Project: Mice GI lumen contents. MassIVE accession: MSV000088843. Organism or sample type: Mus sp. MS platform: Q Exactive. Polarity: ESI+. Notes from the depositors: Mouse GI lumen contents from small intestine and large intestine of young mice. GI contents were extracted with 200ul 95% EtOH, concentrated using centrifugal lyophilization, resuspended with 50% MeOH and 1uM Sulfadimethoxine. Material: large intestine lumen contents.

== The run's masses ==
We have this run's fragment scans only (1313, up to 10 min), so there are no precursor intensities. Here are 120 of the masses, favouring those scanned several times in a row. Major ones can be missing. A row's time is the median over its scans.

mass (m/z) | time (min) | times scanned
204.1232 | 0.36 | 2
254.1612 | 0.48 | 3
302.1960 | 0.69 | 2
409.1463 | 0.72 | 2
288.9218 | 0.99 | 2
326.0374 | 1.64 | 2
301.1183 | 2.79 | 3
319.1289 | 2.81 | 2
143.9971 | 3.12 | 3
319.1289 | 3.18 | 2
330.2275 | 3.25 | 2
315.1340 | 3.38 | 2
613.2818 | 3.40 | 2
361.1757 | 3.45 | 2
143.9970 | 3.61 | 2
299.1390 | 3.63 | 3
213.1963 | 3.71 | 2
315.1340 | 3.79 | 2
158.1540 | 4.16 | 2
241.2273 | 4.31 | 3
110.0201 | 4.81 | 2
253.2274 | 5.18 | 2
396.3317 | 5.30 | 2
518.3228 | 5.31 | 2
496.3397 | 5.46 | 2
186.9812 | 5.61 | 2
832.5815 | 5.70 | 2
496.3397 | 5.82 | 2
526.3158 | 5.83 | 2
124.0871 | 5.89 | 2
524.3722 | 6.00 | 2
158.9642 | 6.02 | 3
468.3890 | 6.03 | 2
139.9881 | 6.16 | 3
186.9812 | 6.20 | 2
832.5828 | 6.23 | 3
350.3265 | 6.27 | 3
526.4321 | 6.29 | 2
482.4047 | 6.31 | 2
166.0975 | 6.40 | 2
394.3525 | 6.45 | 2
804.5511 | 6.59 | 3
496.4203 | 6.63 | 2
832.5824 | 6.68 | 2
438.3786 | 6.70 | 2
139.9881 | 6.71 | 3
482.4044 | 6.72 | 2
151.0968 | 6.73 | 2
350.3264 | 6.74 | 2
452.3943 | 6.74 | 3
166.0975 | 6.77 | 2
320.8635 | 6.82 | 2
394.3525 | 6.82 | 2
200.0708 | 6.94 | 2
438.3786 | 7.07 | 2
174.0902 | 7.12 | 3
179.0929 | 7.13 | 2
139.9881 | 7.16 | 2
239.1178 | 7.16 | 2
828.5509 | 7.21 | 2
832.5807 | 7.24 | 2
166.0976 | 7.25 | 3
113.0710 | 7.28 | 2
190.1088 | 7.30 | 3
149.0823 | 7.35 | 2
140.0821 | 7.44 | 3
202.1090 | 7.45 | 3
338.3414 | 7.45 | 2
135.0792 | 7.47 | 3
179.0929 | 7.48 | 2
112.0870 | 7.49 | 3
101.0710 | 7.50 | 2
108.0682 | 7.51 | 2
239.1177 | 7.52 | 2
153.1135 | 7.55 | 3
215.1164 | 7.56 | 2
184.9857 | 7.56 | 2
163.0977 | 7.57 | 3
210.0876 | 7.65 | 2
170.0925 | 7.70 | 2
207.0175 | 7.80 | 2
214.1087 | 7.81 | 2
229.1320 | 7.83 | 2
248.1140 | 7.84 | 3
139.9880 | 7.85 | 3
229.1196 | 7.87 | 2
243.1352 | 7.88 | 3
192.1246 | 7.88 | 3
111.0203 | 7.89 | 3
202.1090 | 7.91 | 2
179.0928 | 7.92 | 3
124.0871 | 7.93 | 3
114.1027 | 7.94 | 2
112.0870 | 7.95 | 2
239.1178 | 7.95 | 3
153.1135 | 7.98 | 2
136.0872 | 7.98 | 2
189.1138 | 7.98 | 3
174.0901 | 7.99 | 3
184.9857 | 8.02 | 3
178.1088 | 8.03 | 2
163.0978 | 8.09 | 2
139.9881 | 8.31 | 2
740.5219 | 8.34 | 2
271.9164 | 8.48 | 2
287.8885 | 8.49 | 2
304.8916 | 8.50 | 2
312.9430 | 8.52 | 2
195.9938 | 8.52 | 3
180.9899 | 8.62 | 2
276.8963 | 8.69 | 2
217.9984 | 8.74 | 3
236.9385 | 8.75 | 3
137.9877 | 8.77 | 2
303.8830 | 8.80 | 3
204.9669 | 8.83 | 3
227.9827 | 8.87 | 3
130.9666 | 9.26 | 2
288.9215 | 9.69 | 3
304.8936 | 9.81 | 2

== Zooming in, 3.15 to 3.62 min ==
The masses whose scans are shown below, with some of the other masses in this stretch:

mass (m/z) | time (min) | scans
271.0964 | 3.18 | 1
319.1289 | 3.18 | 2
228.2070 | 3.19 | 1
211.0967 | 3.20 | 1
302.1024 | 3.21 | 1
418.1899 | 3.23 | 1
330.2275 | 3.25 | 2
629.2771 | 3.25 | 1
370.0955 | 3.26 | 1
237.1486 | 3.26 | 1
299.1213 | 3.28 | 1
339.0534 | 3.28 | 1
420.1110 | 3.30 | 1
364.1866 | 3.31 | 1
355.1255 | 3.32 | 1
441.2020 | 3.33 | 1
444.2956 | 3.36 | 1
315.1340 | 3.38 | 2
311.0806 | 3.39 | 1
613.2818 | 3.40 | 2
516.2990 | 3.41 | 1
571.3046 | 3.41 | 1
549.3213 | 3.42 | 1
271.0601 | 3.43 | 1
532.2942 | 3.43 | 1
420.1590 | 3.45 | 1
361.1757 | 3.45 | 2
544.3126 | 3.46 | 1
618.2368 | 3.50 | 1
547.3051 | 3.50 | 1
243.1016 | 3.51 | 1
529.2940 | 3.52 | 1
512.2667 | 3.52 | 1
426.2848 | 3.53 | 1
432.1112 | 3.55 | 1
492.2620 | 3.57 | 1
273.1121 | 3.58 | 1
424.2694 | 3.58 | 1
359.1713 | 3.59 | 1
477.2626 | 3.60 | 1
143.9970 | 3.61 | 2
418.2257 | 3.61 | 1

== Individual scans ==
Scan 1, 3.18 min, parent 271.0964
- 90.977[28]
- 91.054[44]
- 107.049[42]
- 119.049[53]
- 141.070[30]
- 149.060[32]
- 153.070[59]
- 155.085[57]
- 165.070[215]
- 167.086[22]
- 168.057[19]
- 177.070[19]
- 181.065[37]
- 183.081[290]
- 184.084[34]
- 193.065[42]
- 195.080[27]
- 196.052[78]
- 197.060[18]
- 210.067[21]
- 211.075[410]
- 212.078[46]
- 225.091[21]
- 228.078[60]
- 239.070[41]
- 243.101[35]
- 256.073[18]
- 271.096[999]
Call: Ion C16H15O4+, likely [M+H]+ of C16H14O4; structure open. Estimated probability 0.83.
Structure candidates for C16H14O4 [M+H]+, most likely first:
- 0.12 COc1cc(C=Cc2ccc(O)cc2)cc(C=O)c1O (in silico)
- 0.04 COc1cc(C=Cc2ccc(O)c(C=O)c2)ccc1O
- 0.84 other
Annotated peaks:
- 91.054: C7H7+ loss of C9H8O4
- 107.049: C7H7O+ loss of C9H8O3
- 119.049: C8H7O+ loss of C8H8O3
- 141.070: C11H9+ loss of C5H6O4
- 149.060: C9H9O2+ loss of C7H6O2
- 153.070: C12H9+ loss of C4H6O4
- 155.085: C12H11+ loss of C4H4O4
- 165.070: C13H9+ loss of C3H6O4
- 167.086: C13H11+ loss of C3H4O4
- 177.070: C14H9+ loss of C2H6O4
- 181.065: C13H9O+ loss of C3H6O3
- 183.081: C13H11O+ loss of C3H4O3
- 193.065: C14H9O+ loss of C2H6O3
- 195.080: C14H11O+ loss of C2H4O3
- 196.052: C13H8O2+•
- 197.060: C13H9O2+ loss of C3H6O2
- 211.075: C14H11O2+ loss of C2H4O2
- 225.091: C15H13O2+ loss of CH2O2
- 228.078: C14H12O3+•
- 239.070: C15H11O3+ loss of CH4O
- 243.101: C15H15O3+ loss of CO
- 271.096: precursor

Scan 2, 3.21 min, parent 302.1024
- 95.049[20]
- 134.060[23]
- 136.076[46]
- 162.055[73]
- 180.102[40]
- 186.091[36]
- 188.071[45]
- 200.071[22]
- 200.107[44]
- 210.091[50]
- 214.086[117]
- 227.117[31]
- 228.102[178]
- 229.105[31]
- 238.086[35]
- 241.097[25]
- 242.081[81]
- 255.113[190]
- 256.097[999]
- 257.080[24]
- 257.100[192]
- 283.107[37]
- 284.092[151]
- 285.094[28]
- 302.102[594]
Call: The ion is C16H16NO5+. Estimated probability 0.99.
Annotated peaks:
- 136.076: C8H10NO+ loss of C8H6O4
- 162.055: C9H8NO2+ loss of C7H8O3
- 188.071: C11H10NO2+ loss of C5H6O3
- 200.107: C13H14NO+ loss of C3H2O4
- 210.091: C14H12NO+ loss of C2H4O4
- 214.086: C13H12NO2+ loss of C3H4O3
- 228.102: C14H14NO2+ loss of C2H2O3
- 242.081: C14H12NO3+ loss of C2H4O2
- 256.097: C15H14NO3+ loss of CH2O2
- 284.092: C16H14NO4+ loss of H2O
- 302.102: precursor

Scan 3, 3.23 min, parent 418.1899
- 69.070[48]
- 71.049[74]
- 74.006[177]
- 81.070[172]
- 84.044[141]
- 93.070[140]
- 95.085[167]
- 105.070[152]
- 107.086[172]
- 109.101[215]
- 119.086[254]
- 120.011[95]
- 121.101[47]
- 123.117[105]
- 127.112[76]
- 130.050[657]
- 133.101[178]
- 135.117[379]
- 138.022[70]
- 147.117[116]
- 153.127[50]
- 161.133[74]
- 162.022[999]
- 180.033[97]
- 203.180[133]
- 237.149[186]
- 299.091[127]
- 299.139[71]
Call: Tentative formulas, best first: C19H32NO7S+, score 0.75. Under C19H32NO7S+: assigned ions: 237.149 C14H21O3+, 203.180 C15H23+, 180.033 C5H10NO4S+, 162.022 C5H8NO3S+, 161.133 C12H17+, 153.127 C10H17O+, 147.117 C11H15+, 135.117 C10H15+, 133.101 C10H13+, 127.112 C8H15O+, 123.117 C9H15+, 121.101 C9H13+, 119.086 C9H11+, 109.101 C8H13+, 107.086 C8H11+, 105.070 C8H9+, 95.085 C7H11+, 93.070 C7H9+, 81.070 C6H9+, 71.049 C4H7O+, 69.070 C5H9+.

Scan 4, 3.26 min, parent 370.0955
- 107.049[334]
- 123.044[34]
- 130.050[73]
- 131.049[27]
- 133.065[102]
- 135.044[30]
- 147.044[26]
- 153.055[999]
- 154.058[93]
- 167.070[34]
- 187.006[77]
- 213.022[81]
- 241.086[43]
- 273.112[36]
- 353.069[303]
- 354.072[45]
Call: Ion C16H20NO7S+, likely [M+NH4]+ of C16H16O7S; structure open. Estimated probability 0.95.
Annotated peaks:
- 107.049: C7H7O+
- 133.065: C9H9O+
- 153.055: C8H9O3+
- 187.006: C7H7O4S+ loss of C9H13NO3
- 213.022: C9H9O4S+ loss of C7H11NO3
- 241.086: C15H13O3+
- 353.069: C16H17O7S+ loss of NH3

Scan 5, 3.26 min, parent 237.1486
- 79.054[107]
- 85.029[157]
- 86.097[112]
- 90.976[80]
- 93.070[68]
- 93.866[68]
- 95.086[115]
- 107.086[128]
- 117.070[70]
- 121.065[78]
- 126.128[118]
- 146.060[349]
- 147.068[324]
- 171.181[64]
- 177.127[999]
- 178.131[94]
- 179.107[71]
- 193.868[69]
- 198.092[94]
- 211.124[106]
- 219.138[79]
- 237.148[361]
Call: Mass differences fit C2H4O2 to 177.127. Small ions: 126.128 C8H16N+, 121.065 C8H9O+, 117.070 C9H9+, 107.086 C8H11+, 95.086 C7H11+, 93.070 C7H9+, 86.097 C5H12N+, 85.029 C4H5O2+, 79.054 C6H7+.

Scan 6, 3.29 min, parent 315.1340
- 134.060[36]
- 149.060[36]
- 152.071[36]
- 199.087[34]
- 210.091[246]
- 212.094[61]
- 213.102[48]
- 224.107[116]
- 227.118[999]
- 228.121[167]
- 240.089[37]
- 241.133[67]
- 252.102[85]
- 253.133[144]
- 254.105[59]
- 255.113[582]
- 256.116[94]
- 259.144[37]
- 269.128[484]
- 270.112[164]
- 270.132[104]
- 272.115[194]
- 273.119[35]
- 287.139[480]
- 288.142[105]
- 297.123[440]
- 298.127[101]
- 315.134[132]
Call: Ion C17H19N2O4+, likely [M+H]+ of C17H18N2O4; structure open. Estimated probability 0.96. Likely class: Tetrapyrroles and derivatives.
Structure candidates for C17H18N2O4 [M+H]+, most likely first:
- 0.18 C=CC1=C(C)C(=O)NC1=Cc1[nH]c(C=O)c(CCC(=O)O)c1C
- 0.09 C=CC1=C(C)C(=Cc2[nH]c(C=O)c(CCC(=O)O)c2C)NC1=O
- 0.73 other
Annotated peaks:
- 210.091: C14H12NO+ loss of C3H7NO3
- 213.102: C13H13N2O+ loss of C4H6O3
- 224.107: C15H14NO+ loss of C2H5NO3
- 227.118: C14H15N2O+ loss of C3H4O3
- 241.133: C15H17N2O+ loss of C2H2O3
- 252.102: C16H14NO2+ loss of CH5NO2
- 253.133: C16H17N2O+ loss of CH2O3
- 255.113: C15H15N2O2+ loss of C2H4O2
- 269.128: C16H17N2O2+ loss of CH2O2
- 270.112: C16H16NO3+ loss of CH3NO
- 272.115: C15H16N2O3+•
- 287.139: C16H19N2O3+ loss of CO
- 297.123: C17H17N2O3+ loss of H2O
- 315.134: precursor

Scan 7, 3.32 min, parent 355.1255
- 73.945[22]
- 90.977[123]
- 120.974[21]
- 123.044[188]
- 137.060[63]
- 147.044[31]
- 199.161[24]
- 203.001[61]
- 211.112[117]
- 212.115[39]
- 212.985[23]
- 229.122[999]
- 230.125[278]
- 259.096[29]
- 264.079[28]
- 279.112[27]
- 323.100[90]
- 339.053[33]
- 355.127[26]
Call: Tentative composition C17H20N2NaO5+. This ion alone may not settle the call. Estimated probability 0.63.
Annotated peaks:
- 123.044: C7H7O2+
- 137.060: C8H9O2+
- 211.112: C15H15O+ loss of C2H5N2NaO4
- 229.122: C15H17O2+ loss of C2H3N2NaO3
- 323.100: C16H16N2NaO4+ loss of CH4O
- 355.127: precursor

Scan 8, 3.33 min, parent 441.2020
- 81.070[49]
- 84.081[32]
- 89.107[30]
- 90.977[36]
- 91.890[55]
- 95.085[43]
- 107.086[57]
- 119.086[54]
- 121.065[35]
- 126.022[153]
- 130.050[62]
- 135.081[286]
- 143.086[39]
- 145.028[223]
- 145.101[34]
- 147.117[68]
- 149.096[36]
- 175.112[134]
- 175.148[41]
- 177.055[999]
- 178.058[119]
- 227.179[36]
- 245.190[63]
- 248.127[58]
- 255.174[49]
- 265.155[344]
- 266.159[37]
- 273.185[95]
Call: [M+H]+ of C24H28N2O6, probably Diferuloyl putrescine, COc1cc(C=CC(=O)NCCCCNC(=O)C=Cc2ccc(O)c(OC)c2)ccc1O. Estimated probability 0.87. Likely class: Cinnamic acids and derivatives.
Structure candidates for C24H28N2O6 [M+H]+, most likely first:
- 0.87 Diferuloyl putrescine, COc1cc(C=CC(=O)NCCCCNC(=O)C=Cc2ccc(O)c(OC)c2)ccc1O
- 0.13 other
Annotated peaks:
- 81.070: C6H9+
- 95.085: C7H11+
- 107.086: C8H11+
- 119.086: C9H11+
- 130.050: C5H8NO3+
- 135.081: C9H11O+
- 145.028: C9H5O2+
- 147.117: C11H15+
- 175.112: C12H15O+
- 175.148: C13H19+
- 177.055: C10H9O3+ feruloyl acylium
- 245.190: C17H25O+ loss of C7H4N2O5
- 248.127: C14H18NO3+ (*CCCCNC(=O)C=Cc1ccc(O)c(OC)c1)
- 255.174: C18H23O+ loss of C6H6N2O5
- 265.155: C14H21N2O3+ (*NCCCCNC(=O)C=Cc1ccc(O)c(OC)c1)
- 273.185: C18H25O2+ loss of C6H4N2O4

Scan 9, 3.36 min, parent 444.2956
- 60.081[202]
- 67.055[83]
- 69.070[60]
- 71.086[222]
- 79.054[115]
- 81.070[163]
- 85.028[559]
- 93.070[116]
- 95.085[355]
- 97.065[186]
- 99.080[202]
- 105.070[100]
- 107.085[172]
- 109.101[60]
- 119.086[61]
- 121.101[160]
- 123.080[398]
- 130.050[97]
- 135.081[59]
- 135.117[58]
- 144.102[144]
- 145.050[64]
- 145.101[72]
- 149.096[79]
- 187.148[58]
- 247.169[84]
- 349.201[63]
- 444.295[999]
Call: Ion C23H42NO7+, likely [M+H]+ of C23H41NO7; structure open. Estimated probability 0.92.
Annotated peaks:
- 60.081: C3H10N+
- 67.055: C5H7+
- 69.070: C5H9+
- 71.086: C5H11+
- 79.054: C6H7+
- 81.070: C6H9+
- 85.028: C4H5O2+
- 93.070: C7H9+
- 95.085: C7H11+
- 97.065: C6H9O+
- 99.080: C6H11O+
- 105.070: C8H9+
- 107.085: C8H11+
- 109.101: C8H13+
- 119.086: C9H11+
- 121.101: C9H13+
- 123.080: C8H11O+
- 130.050: C5H8NO3+
- 135.081: C9H11O+
- 135.117: C10H15+
- 144.102: C7H14NO2+
- 145.050: C6H9O4+
- 145.101: C11H13+
- 149.096: C10H13O+
- 187.148: C14H19+
- 349.201: C20H29O5+
- 444.295: precursor

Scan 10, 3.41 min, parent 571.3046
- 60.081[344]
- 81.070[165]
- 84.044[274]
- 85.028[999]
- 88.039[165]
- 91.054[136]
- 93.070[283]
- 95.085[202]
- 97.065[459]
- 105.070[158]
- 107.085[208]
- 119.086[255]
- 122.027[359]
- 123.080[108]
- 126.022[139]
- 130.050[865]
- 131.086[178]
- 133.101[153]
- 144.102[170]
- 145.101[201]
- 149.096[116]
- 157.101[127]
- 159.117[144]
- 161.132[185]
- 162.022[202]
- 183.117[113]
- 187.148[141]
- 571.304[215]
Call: Tentative formulas, best first: C28H47N2O8S+, score 0.45. Small ions: 161.132 C12H17+, 159.117 C12H15+, 157.101 C12H13+, 149.096 C10H13O+, 145.101 C11H13+, 144.102 C7H14NO2+, 133.101 C10H13+, 131.086 C10H11+, 130.050 C5H8NO3+, 123.080 C8H11O+, 119.086 C9H11+, 107.085 C8H11+, 105.070 C8H9+, 97.065 C6H9O+, 95.085 C7H11+, 93.070 C7H9+, 91.054 C7H7+, 88.039 C3H6NO2+, 85.028 C4H5O2+, 84.044 C4H6NO+, 81.070 C6H9+, 60.081 C3H10N+. Commonly read as 85.028 (the acylcarnitine marker), 84.044 (glutamate or glutamine fragment), though other structures fit.

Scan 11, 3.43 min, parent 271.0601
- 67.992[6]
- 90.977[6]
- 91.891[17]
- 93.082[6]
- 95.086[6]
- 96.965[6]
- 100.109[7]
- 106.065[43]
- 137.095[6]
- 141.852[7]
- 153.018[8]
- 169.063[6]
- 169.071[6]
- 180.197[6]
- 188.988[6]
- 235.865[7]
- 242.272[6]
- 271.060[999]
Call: Small ions: 106.065 C7H8N+.

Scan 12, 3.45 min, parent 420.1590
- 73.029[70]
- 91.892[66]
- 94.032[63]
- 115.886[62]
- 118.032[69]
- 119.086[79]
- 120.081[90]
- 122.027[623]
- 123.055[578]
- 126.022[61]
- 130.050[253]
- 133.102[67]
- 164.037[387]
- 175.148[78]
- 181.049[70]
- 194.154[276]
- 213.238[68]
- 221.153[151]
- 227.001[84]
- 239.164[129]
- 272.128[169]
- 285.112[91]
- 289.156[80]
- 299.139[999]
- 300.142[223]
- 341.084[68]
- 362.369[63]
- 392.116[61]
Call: Tentative formulas, best first: C20H26N3O5S+, score 0.73. If right, neutral C20H25N3O5S, [M+H]+. Under C20H26N3O5S+: peaks explained: 341.084 C19H17O4S+, 299.139 C17H19N2O3+, 289.156 C16H21N2O3+, 285.112 C17H17O4+, 239.164 C14H23O3+, 227.001 C9H7O5S+, 221.153 C14H21O2+, 194.154 C12H20NO+, 181.049 C9H9O4+, 175.148 C13H19+, 164.037 C5H10NO3S+, 133.102 C10H13+, 130.050 C5H8NO3+, 126.022 C2H8NO3S+, 123.055 C6H7N2O+, 122.027 C3H8NO2S+, 120.081 C8H10N+, 119.086 C9H11+, 118.032 C4H8NOS+, 94.032 C2H8NOS+, 73.029 C3H5O2+.

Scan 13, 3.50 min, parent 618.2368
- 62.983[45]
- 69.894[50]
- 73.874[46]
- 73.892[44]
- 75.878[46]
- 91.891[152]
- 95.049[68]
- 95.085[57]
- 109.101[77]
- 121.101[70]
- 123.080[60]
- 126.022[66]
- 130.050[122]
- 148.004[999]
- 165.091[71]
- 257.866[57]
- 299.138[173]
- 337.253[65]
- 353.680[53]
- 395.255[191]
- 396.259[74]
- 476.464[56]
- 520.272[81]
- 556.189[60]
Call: Ion C26H45NNaO10S2+, likely [M+Na]+ of C26H45NO10S2; structure open. Estimated probability 0.75.
Structure candidates for C26H45NO10S2 [M+Na]+, most likely first:
- 0.21 CC(CCC(=O)NCCS(=O)(=O)O)C1CCC2C3C(OS(=O)(=O)O)CC4CC(O)CCC4(C)C3CC(O)C12C
- 0.18 3-Sulfocholyltaurine, CC(CCC(=O)NCCS(=O)(=O)O)C1CCC2C3C(O)CC4CC(OS(=O)(=O)O)CCC4(C)C3CC(O)C12C
- 0.05 CC(CCC(=O)NCCS(=O)(=O)O)C1CCC2C3C(OS(=O)(=O)O)C(O)C4CC(O)CCC4(C)C3CCC12C
- 0.56 other
Annotated peaks:
- 95.049: C6H7O+
- 95.085: C7H11+
- 109.101: C8H13+
- 121.101: C9H13+
- 123.080: C8H11O+
- 126.022: C2H8NO3S+
- 130.050: C5H8NO3+
- 165.091: C10H13O2+
- 299.138: C15H25NOS2+•
- 520.272: C26H43NNaO6S+ loss of H2O4S

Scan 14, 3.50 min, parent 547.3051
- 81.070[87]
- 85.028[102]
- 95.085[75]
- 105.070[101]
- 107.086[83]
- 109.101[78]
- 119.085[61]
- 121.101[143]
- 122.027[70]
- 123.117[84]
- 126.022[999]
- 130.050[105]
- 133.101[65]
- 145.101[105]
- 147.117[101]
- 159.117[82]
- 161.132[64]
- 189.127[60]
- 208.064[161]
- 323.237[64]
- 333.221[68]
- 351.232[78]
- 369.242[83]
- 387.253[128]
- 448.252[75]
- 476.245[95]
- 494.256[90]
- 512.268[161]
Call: Ion C26H47N2O8S+, likely [M+NH4]+ of C26H43NO8S; structure open. Estimated probability 0.81.
Annotated peaks:
- 81.070: C6H9+
- 85.028: C4H5O2+
- 95.085: C7H11+
- 105.070: C8H9+
- 107.086: C8H11+
- 109.101: C8H13+
- 119.085: C9H11+
- 121.101: C9H13+
- 122.027: C3H8NO2S+
- 123.117: C9H15+
- 126.022: C2H8NO3S+
- 130.050: C5H8NO3+
- 133.101: C10H13+
- 145.101: C11H13+
- 147.117: C11H15+
- 159.117: C12H15+
- 161.132: C12H17+
- 189.127: C13H17O+
- 208.064: C7H14NO4S+
- 387.253: C24H35O4+
- 448.252: C25H38NO4S+
- 476.245: C26H38NO5S+
- 494.256: C26H40NO6S+ loss of 2 H2O + NH3
- 512.268: C26H42NO7S+ loss of H2O + NH3

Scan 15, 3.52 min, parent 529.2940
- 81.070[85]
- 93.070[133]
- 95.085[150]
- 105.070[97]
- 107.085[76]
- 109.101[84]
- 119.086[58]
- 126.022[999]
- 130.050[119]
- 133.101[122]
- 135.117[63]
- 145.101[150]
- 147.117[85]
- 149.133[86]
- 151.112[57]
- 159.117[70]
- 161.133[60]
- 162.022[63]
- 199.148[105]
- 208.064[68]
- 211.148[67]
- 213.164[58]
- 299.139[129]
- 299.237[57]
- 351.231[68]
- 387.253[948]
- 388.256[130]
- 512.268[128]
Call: The ion is C26H45N2O7S+. This ion alone may not settle the call. Estimated probability 0.94.
Annotated peaks:
- 81.070: C6H9+
- 93.070: C7H9+
- 95.085: C7H11+
- 105.070: C8H9+
- 107.085: C8H11+
- 109.101: C8H13+
- 119.086: C9H11+
- 126.022: C2H8NO3S+
- 130.050: C5H8NO3+
- 133.101: C10H13+
- 135.117: C10H15+
- 145.101: C11H13+
- 147.117: C11H15+
- 149.133: C11H17+
- 151.112: C10H15O+
- 159.117: C12H15+
- 161.133: C12H17+
- 162.022: C5H8NO3S+
- 199.148: C15H19+
- 208.064: C7H14NO4S+
- 211.148: C16H19+
- 213.164: C16H21+
- 299.237: C21H31O+
- 387.253: C24H35O4+
- 512.268: C26H42NO7S+ loss of NH3

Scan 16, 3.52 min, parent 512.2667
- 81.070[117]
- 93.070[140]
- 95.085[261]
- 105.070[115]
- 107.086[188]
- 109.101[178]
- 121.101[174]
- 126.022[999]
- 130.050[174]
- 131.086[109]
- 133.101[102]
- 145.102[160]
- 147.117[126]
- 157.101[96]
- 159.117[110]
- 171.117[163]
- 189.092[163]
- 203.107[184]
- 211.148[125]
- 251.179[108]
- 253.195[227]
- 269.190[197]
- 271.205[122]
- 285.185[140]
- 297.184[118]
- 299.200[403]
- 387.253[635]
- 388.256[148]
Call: Appears at about the same time as scan 14, and the two masses fit one molecule, C26H43NO8S, as [M+NH4]+ there and [M+H-H2O]+ here. The ion is then C26H42NO7S+.
Annotated peaks:
- 81.070: C6H9+
- 93.070: C7H9+
- 95.085: C7H11+
- 105.070: C8H9+
- 107.086: C8H11+
- 109.101: C8H13+
- 121.101: C9H13+
- 126.022: C2H8NO3S+
- 130.050: C5H8NO3+
- 131.086: C10H11+
- 133.101: C10H13+
- 145.102: C11H13+
- 147.117: C11H15+
- 157.101: C12H13+
- 159.117: C12H15+
- 171.117: C13H15+
- 189.092: C12H13O2+
- 203.107: C13H15O2+
- 211.148: C16H19+
- 251.179: C19H23+
- 253.195: C19H25+
- 269.190: C19H25O+
- 271.205: C19H27O+
- 285.185: C19H25O2+
- 297.184: C20H25O2+
- 299.200: C20H27O2+
- 387.253: C24H35O4+ loss of C2H7NO3S

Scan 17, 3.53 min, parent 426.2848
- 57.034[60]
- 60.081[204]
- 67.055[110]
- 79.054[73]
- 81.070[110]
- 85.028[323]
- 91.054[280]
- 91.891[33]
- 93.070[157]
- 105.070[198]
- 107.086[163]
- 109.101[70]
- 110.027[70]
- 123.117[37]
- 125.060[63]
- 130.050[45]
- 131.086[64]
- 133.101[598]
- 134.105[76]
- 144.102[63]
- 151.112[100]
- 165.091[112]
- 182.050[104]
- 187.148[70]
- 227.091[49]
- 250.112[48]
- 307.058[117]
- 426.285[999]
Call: Fragments are those of a acylcarnitine. Mass fits CAR 16:3;O2, C23H39NO6, as [M+H]+.
Annotated peaks:
- 57.034: C3H5O+
- 60.081: C3H10N+
- 67.055: C5H7+
- 79.054: C6H7+
- 81.070: C6H9+
- 85.028: C4H5O2+
- 91.054: C7H7+
- 93.070: C7H9+
- 105.070: C8H9+
- 107.086: C8H11+
- 109.101: C8H13+
- 123.117: C9H15+
- 125.060: C7H9O2+
- 130.050: C5H8NO3+
- 131.086: C10H11+
- 133.101: C10H13+
- 144.102: C7H14NO2+
- 151.112: C10H15O+
- 165.091: C10H13O2+
- 187.148: C14H19+
- 227.091: C11H15O5+ loss of C12H25NO
- 426.285: precursor

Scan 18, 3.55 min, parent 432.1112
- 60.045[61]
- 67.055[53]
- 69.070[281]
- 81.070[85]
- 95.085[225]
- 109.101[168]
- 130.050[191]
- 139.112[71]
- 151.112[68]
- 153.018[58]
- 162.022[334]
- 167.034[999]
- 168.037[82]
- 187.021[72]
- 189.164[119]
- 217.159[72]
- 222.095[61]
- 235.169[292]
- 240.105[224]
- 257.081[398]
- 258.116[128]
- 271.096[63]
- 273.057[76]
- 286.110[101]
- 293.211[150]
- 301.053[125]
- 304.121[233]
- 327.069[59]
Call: Small ions: 151.112 C10H15O+, 139.112 C9H15O+, 130.050 C5H8NO3+, 109.101 C8H13+, 95.085 C7H11+, 81.070 C6H9+, 69.070 C5H9+, 67.055 C5H7+, 60.045 C2H6NO+.

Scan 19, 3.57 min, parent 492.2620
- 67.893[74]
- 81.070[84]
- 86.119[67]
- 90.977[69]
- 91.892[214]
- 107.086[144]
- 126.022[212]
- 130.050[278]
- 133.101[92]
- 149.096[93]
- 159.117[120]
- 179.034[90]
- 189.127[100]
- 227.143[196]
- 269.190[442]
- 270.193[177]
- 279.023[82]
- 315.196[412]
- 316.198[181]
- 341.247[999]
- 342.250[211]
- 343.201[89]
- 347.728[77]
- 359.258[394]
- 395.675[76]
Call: Small ions: 159.117 C12H15+, 149.096 C10H13O+, 133.101 C10H13+, 130.050 C5H8NO3+, 107.086 C8H11+, 81.070 C6H9+.

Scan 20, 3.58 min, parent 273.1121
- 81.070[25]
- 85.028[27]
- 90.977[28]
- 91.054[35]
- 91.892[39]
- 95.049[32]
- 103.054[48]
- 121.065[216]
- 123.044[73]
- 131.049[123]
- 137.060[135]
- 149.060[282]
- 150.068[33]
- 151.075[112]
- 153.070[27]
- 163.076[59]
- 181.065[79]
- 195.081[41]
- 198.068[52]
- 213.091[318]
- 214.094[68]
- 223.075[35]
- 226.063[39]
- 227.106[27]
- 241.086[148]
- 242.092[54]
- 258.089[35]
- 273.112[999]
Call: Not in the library, but it fragments like Rhapontigenin (COc1ccc(C=Cc2cc(O)cc(O)c2)cc1O) offset by +14.0157 = +CH2. 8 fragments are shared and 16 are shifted. That gives C16H16O4 ([M+H]+). The formula is firmer than the structure.
Annotated peaks:
- 81.070: C6H9+ loss of C10H8O4
- 95.049: C6H7O+ loss of C10H10O3
- 121.065: C8H9O+ loss of C8H8O3
- 123.044: C7H7O2+ loss of C9H10O2
- 137.060: C8H9O2+ loss of C8H8O2
- 149.060: C9H9O2+ loss of C7H8O2
- 150.068: C9H10O2+•
- 151.075: C9H11O2+ loss of C7H6O2
- 153.070: C12H9+ loss of C4H8O4
- 163.076: C10H11O2+ loss of C6H6O2
- 181.065: C13H9O+ loss of C3H8O3
- 195.081: C14H11O+ loss of C2H6O3
- 213.091: C14H13O2+ loss of C2H4O2
- 223.075: C15H11O2+
- 226.063: C14H10O3+•
- 227.106: C15H15O2+ loss of CH2O2
- 241.086: C15H13O3+ loss of CH4O
- 258.089: C15H14O4+•
- 273.112: precursor

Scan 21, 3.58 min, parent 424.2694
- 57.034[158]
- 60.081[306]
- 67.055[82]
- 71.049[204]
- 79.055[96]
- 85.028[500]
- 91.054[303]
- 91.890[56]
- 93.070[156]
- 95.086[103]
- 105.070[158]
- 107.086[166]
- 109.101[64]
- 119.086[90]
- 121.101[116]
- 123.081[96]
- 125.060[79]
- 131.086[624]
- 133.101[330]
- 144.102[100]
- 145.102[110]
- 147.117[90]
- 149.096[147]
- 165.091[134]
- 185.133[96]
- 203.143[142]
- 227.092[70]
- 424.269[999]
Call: Fragments are those of a acylcarnitine. Mass fits CAR 16:4;O2, C23H37NO6, as [M+H]+.
Annotated peaks:
- 57.034: C3H5O+
- 60.081: C3H10N+
- 67.055: C5H7+
- 71.049: C4H7O+
- 79.055: C6H7+
- 85.028: C4H5O2+
- 91.054: C7H7+
- 93.070: C7H9+
- 95.086: C7H11+
- 105.070: C8H9+
- 107.086: C8H11+
- 109.101: C8H13+
- 119.086: C9H11+
- 121.101: C9H13+
- 123.081: C8H11O+
- 125.060: C7H9O2+
- 131.086: C10H11+
- 133.101: C10H13+
- 144.102: C7H14NO2+
- 145.102: C11H13+
- 147.117: C11H15+
- 149.096: C10H13O+
- 165.091: C10H13O2+
- 185.133: C14H17+
- 203.143: C14H19O+
- 227.092: C11H15O5+ loss of C12H23NO
- 424.269: precursor

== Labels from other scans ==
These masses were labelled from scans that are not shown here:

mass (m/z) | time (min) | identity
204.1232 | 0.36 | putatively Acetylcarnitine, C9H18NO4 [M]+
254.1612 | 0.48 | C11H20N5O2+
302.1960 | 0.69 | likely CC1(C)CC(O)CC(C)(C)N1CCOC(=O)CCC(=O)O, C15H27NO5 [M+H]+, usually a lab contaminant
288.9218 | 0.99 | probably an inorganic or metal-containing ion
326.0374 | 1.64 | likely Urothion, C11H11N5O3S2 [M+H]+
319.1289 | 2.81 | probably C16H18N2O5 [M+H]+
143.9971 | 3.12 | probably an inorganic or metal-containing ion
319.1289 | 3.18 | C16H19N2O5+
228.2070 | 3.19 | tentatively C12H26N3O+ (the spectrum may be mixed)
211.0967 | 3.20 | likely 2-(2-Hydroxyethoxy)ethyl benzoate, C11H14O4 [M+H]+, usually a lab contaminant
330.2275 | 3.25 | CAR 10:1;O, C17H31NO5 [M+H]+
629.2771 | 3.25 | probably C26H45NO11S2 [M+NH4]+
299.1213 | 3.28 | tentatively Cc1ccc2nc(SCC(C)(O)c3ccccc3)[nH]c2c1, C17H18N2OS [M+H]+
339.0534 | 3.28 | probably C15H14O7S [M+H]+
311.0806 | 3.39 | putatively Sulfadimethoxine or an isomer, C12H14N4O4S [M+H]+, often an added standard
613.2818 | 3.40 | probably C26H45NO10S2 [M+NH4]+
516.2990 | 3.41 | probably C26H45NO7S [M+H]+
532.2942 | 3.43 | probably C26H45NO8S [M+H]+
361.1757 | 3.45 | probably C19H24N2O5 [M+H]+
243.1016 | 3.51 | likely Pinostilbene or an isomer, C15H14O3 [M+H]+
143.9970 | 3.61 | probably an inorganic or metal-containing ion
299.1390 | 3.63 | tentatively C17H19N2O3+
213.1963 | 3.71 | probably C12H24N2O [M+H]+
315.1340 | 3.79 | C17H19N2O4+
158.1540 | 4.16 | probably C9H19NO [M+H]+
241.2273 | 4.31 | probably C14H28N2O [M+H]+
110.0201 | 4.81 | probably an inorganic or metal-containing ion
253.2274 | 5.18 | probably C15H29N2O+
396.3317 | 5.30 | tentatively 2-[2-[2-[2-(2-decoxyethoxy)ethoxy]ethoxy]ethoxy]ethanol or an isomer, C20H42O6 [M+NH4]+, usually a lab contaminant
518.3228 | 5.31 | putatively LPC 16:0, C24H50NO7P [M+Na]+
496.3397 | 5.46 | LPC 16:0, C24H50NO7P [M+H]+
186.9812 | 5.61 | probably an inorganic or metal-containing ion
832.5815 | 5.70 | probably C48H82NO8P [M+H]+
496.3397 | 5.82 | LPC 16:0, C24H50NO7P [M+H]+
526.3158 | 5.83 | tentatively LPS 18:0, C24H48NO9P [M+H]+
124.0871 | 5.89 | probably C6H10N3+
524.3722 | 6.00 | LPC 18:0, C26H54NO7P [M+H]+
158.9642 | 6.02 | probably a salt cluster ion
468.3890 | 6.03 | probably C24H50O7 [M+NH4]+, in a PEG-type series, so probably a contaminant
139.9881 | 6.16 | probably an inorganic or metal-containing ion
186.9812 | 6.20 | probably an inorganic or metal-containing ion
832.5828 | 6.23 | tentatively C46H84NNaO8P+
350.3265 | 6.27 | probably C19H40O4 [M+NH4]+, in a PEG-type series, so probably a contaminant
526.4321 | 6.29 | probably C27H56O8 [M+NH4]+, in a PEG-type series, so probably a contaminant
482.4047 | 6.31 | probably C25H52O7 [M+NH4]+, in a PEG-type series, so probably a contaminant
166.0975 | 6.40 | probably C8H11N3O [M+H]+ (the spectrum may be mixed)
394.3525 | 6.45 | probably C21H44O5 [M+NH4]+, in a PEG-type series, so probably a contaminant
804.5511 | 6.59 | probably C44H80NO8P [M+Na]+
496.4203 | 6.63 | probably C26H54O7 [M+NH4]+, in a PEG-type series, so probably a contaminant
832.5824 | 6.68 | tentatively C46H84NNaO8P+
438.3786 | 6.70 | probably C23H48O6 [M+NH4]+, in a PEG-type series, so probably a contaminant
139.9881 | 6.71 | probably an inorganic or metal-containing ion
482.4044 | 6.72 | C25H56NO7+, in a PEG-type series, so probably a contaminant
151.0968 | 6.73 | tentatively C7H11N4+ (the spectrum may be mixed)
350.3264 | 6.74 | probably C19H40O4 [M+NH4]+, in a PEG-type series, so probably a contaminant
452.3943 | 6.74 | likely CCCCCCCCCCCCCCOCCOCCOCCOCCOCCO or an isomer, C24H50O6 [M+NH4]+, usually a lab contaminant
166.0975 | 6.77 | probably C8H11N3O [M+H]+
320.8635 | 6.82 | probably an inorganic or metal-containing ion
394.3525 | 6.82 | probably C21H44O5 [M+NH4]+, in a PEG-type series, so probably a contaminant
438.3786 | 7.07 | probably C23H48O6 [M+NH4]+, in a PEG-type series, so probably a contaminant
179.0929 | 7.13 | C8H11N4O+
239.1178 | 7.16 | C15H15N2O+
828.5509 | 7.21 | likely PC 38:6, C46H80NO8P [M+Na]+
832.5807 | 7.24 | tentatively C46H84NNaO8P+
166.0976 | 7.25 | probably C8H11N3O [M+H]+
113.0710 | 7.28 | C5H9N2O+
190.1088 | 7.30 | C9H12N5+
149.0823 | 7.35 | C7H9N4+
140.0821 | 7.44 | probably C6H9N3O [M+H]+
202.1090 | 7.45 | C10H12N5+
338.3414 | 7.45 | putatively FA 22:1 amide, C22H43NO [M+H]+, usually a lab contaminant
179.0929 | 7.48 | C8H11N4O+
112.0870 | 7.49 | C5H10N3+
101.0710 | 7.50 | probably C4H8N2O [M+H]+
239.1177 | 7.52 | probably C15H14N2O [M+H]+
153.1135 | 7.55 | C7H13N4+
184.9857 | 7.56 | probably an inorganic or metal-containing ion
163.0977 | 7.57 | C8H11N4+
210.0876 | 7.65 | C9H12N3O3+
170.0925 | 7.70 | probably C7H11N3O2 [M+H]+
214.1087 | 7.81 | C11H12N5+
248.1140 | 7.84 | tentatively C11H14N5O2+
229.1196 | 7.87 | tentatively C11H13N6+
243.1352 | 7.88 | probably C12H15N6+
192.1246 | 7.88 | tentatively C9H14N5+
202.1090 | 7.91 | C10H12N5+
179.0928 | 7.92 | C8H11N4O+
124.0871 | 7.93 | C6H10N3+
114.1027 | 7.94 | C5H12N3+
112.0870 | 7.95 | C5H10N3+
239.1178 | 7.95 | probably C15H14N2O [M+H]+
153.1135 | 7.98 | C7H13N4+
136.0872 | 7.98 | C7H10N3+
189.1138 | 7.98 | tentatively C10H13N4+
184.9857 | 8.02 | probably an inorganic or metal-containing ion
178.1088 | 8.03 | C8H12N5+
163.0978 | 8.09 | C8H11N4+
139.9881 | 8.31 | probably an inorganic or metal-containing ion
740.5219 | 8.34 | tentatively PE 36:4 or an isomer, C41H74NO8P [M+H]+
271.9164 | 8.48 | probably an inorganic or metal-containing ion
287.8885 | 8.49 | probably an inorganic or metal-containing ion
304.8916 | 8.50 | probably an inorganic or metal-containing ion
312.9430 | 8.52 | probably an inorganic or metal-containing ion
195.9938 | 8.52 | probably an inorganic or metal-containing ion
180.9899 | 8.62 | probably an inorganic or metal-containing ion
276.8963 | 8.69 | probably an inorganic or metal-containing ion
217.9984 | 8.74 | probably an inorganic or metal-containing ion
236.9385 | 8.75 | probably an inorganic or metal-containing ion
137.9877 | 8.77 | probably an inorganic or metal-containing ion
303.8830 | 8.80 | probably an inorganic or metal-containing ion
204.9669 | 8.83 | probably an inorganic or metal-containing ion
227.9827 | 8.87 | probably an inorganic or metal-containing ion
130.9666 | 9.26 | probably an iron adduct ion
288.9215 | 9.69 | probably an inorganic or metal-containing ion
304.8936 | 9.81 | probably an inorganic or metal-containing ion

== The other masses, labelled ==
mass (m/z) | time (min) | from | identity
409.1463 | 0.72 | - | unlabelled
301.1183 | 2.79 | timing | probably [M+H-H2O]+ of the molecule that gives 319.1289 (C16H18N2O5)
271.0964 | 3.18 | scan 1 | probably C16H14O4 [M+H]+
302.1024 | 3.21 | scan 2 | C16H16NO5+
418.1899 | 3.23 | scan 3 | unlabelled
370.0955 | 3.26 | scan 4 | probably C16H16O7S [M+NH4]+
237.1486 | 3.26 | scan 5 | unlabelled
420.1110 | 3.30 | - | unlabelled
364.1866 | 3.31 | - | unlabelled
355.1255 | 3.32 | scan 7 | tentatively C17H20N2NaO5+
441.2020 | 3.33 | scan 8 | likely Diferuloyl putrescine, C24H28N2O6 [M+H]+
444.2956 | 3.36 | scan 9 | probably C23H41NO7 [M+H]+
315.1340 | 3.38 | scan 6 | probably C17H18N2O4 [M+H]+
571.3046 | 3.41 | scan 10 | unlabelled
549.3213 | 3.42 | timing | probably [M+NH4]+ of the molecule that gives 532.2942 (C26H45NO8S)
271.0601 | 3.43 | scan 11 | unlabelled
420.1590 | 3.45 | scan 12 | unlabelled
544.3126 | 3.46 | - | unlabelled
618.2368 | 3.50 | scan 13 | probably C26H45NO10S2 [M+Na]+
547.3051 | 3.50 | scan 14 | probably C26H43NO8S [M+NH4]+
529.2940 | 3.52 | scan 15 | probably C26H45N2O7S+
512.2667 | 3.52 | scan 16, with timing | probably [M+H-H2O]+ of the molecule that gives 547.3051 (C26H43NO8S)
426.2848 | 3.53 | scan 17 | CAR 16:3;O2, C23H39NO6 [M+H]+
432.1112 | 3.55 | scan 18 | unlabelled
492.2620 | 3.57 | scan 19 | unlabelled
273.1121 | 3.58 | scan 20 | probably C16H16O4 [M+H]+
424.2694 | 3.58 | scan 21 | CAR 16:4;O2, C23H37NO6 [M+H]+
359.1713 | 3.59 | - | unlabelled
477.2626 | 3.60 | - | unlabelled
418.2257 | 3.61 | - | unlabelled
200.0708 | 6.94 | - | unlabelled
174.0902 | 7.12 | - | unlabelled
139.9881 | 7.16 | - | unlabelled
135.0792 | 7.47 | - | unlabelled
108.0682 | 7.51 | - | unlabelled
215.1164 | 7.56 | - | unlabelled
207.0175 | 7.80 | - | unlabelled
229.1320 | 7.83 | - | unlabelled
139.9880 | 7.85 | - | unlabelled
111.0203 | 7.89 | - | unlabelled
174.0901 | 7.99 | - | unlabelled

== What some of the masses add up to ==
- At 2.81 min, 2 masses probably come from one molecule, C16H18N2O5: 319.1289 [M+H]+ and 301.1183 [M+H-H2O]+.
- At 3.43 min, 2 masses probably come from one molecule, C26H45NO8S: 532.2942 [M+H]+ and 549.3213 [M+NH4]+.
- At 3.50 min, 2 masses probably come from one molecule, C26H43NO8S: 547.3051 [M+NH4]+ and 512.2667 [M+H-H2O]+.